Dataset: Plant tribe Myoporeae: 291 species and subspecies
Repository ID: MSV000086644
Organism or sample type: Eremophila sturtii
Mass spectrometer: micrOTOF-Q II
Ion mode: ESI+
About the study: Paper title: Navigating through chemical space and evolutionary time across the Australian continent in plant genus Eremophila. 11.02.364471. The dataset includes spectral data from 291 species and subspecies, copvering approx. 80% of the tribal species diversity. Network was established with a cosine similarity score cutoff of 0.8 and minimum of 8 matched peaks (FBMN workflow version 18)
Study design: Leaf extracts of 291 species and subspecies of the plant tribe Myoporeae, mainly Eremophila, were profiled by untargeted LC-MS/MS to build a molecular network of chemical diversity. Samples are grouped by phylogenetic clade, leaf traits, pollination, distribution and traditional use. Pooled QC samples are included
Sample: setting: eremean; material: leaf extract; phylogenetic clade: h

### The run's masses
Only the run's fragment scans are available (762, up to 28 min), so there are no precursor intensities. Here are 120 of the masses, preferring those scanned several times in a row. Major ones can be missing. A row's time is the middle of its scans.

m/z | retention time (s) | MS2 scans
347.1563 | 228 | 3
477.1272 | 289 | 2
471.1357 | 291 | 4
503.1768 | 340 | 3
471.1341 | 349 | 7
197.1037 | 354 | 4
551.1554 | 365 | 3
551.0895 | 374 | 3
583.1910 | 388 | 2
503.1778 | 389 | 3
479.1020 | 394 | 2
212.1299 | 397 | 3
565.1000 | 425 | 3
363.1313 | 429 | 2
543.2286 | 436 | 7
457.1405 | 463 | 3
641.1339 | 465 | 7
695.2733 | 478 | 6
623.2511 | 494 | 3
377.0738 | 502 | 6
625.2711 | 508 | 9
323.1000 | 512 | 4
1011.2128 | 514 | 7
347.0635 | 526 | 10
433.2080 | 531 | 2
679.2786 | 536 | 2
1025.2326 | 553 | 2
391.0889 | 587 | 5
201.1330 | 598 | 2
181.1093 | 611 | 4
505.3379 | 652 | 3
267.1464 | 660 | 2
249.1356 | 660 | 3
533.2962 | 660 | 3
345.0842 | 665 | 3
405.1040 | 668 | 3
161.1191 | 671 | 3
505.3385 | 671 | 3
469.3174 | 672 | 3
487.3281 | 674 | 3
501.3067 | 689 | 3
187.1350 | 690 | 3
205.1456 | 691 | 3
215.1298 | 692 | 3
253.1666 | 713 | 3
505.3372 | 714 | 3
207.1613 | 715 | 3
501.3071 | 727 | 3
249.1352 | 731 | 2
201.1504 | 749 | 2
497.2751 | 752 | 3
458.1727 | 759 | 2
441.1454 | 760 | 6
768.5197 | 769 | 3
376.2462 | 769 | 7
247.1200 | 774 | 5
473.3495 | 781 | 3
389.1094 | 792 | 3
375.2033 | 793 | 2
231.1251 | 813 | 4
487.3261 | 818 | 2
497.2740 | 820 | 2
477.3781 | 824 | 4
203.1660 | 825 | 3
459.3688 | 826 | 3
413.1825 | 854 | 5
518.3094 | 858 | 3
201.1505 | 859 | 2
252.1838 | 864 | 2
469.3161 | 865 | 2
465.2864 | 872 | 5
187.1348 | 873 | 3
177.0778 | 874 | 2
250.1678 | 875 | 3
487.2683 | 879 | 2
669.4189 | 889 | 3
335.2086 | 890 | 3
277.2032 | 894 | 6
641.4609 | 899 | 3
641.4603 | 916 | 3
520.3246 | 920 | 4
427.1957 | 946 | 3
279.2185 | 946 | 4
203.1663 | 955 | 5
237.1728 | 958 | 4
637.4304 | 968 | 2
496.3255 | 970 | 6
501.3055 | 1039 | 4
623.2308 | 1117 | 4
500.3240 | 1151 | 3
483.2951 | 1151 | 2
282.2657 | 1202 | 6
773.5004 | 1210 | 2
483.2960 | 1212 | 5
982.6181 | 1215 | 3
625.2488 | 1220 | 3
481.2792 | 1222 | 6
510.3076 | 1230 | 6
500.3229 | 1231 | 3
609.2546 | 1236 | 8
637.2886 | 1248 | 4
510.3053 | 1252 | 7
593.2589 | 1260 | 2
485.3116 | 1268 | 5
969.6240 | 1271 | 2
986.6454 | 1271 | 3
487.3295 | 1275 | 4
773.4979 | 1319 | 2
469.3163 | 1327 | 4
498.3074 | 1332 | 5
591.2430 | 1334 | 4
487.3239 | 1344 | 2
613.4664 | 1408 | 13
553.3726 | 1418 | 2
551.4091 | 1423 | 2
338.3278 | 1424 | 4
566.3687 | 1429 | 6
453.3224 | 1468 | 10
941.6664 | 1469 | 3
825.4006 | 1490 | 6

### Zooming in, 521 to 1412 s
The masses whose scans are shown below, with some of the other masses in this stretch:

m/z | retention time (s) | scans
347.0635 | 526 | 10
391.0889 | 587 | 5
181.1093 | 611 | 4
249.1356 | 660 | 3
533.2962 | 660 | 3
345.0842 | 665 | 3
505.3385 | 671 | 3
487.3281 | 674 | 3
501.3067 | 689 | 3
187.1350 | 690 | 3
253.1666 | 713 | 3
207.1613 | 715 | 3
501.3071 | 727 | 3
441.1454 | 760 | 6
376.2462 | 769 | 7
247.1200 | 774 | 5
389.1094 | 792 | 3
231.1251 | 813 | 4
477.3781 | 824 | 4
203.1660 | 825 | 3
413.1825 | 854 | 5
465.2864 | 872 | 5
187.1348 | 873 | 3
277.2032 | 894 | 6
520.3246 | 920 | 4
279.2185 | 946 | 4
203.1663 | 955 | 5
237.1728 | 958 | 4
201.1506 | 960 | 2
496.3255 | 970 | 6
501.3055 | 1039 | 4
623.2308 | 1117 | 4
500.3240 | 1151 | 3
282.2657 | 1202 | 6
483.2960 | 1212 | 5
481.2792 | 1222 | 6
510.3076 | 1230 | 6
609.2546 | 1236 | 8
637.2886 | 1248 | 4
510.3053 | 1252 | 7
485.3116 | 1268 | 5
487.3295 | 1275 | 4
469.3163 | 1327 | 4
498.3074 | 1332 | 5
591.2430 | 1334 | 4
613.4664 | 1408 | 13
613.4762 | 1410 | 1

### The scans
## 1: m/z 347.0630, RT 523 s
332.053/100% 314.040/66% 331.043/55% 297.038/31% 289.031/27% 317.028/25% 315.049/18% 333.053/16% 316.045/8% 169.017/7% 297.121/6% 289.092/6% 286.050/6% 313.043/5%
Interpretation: Likely metal adduct ion. A better scan would help confirm this.

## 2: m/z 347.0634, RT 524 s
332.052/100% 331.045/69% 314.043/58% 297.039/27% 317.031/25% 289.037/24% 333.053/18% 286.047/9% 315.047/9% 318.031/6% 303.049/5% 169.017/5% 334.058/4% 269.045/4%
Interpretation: Likely metal adduct ion. A better scan would help confirm this.

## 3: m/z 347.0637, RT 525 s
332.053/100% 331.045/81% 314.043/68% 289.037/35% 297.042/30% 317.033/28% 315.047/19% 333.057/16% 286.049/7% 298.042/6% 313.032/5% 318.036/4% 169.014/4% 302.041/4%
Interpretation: Likely metal adduct ion.

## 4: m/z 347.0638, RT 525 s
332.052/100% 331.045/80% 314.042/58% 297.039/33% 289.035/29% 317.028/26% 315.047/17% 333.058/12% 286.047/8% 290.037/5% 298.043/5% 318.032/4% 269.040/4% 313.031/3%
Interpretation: Likely metal adduct ion.

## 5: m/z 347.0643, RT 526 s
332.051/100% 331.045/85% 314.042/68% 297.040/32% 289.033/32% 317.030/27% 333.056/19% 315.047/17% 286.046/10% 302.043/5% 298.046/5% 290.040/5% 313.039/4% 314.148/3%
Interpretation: Likely metal adduct ion. A better scan would help confirm this.

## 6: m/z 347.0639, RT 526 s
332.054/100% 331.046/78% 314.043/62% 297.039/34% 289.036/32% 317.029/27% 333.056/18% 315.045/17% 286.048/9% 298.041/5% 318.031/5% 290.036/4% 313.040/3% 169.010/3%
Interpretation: Likely metal adduct ion. A better scan would help confirm this.

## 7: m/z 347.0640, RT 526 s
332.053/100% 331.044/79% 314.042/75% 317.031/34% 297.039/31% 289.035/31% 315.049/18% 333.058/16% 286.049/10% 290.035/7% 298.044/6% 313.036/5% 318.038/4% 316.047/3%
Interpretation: Likely metal adduct ion.

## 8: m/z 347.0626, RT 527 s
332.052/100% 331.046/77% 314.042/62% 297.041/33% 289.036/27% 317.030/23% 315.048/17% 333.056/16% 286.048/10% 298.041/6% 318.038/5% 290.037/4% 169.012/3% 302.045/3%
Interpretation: Likely metal adduct ion. A better scan would help confirm this.

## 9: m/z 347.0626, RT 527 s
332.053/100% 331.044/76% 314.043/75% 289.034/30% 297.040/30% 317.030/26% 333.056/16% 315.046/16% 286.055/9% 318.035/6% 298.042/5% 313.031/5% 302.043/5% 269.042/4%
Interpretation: Likely metal adduct ion. A better scan would help confirm this.

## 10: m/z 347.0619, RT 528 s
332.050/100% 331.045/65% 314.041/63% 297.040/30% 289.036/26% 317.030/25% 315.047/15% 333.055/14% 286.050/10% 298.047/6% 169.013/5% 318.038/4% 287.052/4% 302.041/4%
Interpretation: Likely metal adduct ion. A better scan would help confirm this.

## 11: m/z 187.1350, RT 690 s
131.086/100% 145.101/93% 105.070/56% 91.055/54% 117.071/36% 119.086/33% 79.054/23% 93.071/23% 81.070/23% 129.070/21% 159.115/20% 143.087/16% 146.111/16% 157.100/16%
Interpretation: Ion formula probably C10H19O3+.

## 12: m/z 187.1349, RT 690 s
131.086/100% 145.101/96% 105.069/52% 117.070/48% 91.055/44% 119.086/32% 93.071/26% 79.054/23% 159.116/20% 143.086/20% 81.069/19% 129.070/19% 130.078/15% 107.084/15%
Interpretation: Ion formula probably C10H19O3+.

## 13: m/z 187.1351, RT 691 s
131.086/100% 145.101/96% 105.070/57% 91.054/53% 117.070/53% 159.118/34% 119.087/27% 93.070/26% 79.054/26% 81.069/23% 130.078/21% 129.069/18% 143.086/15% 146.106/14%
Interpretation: Ion formula probably C10H19O3+.

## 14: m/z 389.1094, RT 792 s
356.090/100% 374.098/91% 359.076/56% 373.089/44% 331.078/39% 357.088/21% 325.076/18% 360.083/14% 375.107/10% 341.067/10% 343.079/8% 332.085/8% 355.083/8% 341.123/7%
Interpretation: Likely iron adduct ion: FeC15H27NO7+.

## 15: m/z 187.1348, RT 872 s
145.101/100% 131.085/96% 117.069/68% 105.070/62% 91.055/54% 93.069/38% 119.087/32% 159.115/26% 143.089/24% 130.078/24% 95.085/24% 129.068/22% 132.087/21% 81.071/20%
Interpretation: Ion formula probably C10H19O3+.

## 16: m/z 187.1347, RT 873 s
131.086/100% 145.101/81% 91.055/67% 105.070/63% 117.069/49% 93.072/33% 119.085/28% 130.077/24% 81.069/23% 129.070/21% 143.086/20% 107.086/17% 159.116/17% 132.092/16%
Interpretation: Ion formula probably C10H19O3+.
Peak formulas, by exact mass:
81.069 = C6H9+
91.055 = C7H7+
93.072 = C7H9+
105.070 = C8H9+
107.086 = C8H11+
117.069 = C9H9+
119.085 = C9H11+

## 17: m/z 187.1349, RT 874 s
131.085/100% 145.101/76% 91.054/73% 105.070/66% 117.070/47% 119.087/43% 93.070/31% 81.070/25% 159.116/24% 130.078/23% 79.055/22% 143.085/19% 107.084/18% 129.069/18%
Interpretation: Ion formula probably C10H19O3+.
Peak formulas, by exact mass:
79.055 = C6H7+
81.070 = C6H9+
91.054 = C7H7+
93.070 = C7H9+
105.070 = C8H9+
107.084 = C8H11+
117.070 = C9H9+
119.087 = C9H11+

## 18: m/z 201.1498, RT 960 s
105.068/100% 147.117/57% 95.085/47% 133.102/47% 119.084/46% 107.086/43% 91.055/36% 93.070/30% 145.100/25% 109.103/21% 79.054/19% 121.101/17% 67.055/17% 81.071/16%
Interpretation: Ion formula probably C11H21O3+.
Peak formulas, by exact mass:
67.055 = C5H7+
79.054 = C6H7+
81.071 = C6H9+
91.055 = C7H7+
93.070 = C7H9+
95.085 = C7H11+
105.068 = C8H9+
107.086 = C8H11+
109.103 = C8H13+ loss of C3H8O3
119.084 = C9H11+
121.101 = C9H13+
133.102 = C10H13+
147.117 = C11H15+ loss of 3 H2O

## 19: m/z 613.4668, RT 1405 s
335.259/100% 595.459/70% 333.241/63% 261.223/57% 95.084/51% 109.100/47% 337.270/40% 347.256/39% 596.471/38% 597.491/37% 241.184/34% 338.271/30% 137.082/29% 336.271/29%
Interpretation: Ion formula probably C35H65O8+.
Peak formulas, by exact mass:
95.084 = C7H11+
109.100 = C8H13+
137.082 = C5H13O4+
261.223 = C18H29O+
333.241 = C21H33O3+
335.259 = C21H35O3+
337.270 = C21H37O3+
595.459 = C35H63O7+ loss of H2O
Chance of each structure for C35H64O8 [M+H]+:
21% Annomuricin B, CCCCCCCCCCCCC(O)C1CCC(C(O)CCCC(O)C(O)CCCCCC(O)CC2=CC(C)OC2=O)O1
11% CCCCCCCCC(O)C(O)CCC(O)C1CCC(C(O)CCCCCCCCCCC(O)CC2=CC(C)OC2=O)O1
9% CCCCCCCCCCCCC(O)C1CCC(C(O)CCCCC(O)CCCCCC(O)CC2=CC(C)(O)OC2=O)O1
4% CCCCCCCCCCCCC(O)C1CCC(C(O)CCCC(O)CCCCCC(O)C(O)CC2=CC(C)OC2=O)O1
55% none of these

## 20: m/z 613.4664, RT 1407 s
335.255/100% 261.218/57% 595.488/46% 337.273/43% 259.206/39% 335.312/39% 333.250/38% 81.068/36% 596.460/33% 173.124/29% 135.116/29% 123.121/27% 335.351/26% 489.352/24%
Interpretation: Ion formula probably C35H65O8+.

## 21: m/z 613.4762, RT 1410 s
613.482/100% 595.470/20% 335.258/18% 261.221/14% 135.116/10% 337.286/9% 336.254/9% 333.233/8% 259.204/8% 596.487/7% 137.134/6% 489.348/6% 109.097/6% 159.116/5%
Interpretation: Ion formula probably C39H65O5+.
Peak formulas, by exact mass:
135.116 = C10H15+
137.134 = C10H17+
159.116 = C12H15+
259.204 = C18H27O+
261.221 = C18H29O+
335.258 = C21H35O3+
337.286 = C25H37+
595.470 = C39H63O4+ loss of H2O
613.482 = C39H65O5+ precursor

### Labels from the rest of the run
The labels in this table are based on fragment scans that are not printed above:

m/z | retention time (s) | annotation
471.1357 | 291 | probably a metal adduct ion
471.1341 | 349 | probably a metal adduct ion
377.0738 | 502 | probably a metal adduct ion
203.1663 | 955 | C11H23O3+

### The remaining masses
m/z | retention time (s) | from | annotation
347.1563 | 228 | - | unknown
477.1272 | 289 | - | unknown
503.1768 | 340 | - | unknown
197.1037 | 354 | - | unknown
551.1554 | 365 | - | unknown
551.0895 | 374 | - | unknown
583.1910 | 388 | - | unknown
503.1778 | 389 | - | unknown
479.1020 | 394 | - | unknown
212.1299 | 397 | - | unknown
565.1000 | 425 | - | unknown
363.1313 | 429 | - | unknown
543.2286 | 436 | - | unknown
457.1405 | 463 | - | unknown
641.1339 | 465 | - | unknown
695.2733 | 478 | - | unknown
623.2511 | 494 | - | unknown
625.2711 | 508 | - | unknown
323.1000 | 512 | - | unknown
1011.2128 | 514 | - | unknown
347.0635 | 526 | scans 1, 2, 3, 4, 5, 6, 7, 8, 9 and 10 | probably a metal adduct ion
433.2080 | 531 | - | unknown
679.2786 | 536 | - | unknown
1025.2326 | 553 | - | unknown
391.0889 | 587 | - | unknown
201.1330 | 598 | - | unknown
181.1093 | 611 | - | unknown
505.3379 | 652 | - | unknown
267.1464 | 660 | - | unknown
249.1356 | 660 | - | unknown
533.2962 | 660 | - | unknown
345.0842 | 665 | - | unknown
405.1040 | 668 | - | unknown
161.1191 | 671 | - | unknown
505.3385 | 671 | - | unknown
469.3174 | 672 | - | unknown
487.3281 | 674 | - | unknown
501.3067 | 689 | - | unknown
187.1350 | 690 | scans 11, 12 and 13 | tentatively C10H19O3+
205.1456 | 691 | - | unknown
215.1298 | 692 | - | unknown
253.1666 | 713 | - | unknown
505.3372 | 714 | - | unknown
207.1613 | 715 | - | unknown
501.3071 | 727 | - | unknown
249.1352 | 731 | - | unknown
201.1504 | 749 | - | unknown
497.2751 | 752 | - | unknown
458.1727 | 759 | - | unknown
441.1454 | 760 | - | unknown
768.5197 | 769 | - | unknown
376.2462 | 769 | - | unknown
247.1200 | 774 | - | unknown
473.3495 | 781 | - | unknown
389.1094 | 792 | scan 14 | probably an iron adduct ion
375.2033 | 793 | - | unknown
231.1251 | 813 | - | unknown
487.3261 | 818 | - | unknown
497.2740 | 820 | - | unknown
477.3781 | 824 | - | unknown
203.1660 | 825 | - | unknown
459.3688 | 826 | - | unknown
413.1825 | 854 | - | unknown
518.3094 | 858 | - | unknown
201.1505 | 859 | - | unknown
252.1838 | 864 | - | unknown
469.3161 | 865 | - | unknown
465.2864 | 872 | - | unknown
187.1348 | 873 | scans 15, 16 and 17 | tentatively C10H19O3+
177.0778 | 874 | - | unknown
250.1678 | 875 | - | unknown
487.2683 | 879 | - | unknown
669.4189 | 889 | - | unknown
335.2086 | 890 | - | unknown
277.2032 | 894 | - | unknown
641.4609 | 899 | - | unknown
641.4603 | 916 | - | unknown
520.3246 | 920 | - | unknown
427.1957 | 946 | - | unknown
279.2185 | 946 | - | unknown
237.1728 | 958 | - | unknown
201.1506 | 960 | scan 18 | tentatively C11H21O3+
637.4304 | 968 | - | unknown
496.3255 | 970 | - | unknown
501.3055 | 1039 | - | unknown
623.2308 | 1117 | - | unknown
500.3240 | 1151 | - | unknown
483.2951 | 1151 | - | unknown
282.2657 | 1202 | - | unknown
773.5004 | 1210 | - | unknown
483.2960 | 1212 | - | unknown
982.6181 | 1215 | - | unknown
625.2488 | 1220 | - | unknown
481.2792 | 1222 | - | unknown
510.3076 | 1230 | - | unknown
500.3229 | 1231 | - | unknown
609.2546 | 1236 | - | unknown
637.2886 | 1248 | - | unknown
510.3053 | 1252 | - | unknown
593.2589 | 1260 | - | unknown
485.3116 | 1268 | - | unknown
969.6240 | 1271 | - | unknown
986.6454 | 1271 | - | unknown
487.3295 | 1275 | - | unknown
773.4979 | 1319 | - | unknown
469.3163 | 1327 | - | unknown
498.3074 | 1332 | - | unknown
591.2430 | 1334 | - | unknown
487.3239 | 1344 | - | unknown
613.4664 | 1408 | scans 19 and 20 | tentatively C35H65O8+
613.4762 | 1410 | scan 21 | tentatively C39H65O5+
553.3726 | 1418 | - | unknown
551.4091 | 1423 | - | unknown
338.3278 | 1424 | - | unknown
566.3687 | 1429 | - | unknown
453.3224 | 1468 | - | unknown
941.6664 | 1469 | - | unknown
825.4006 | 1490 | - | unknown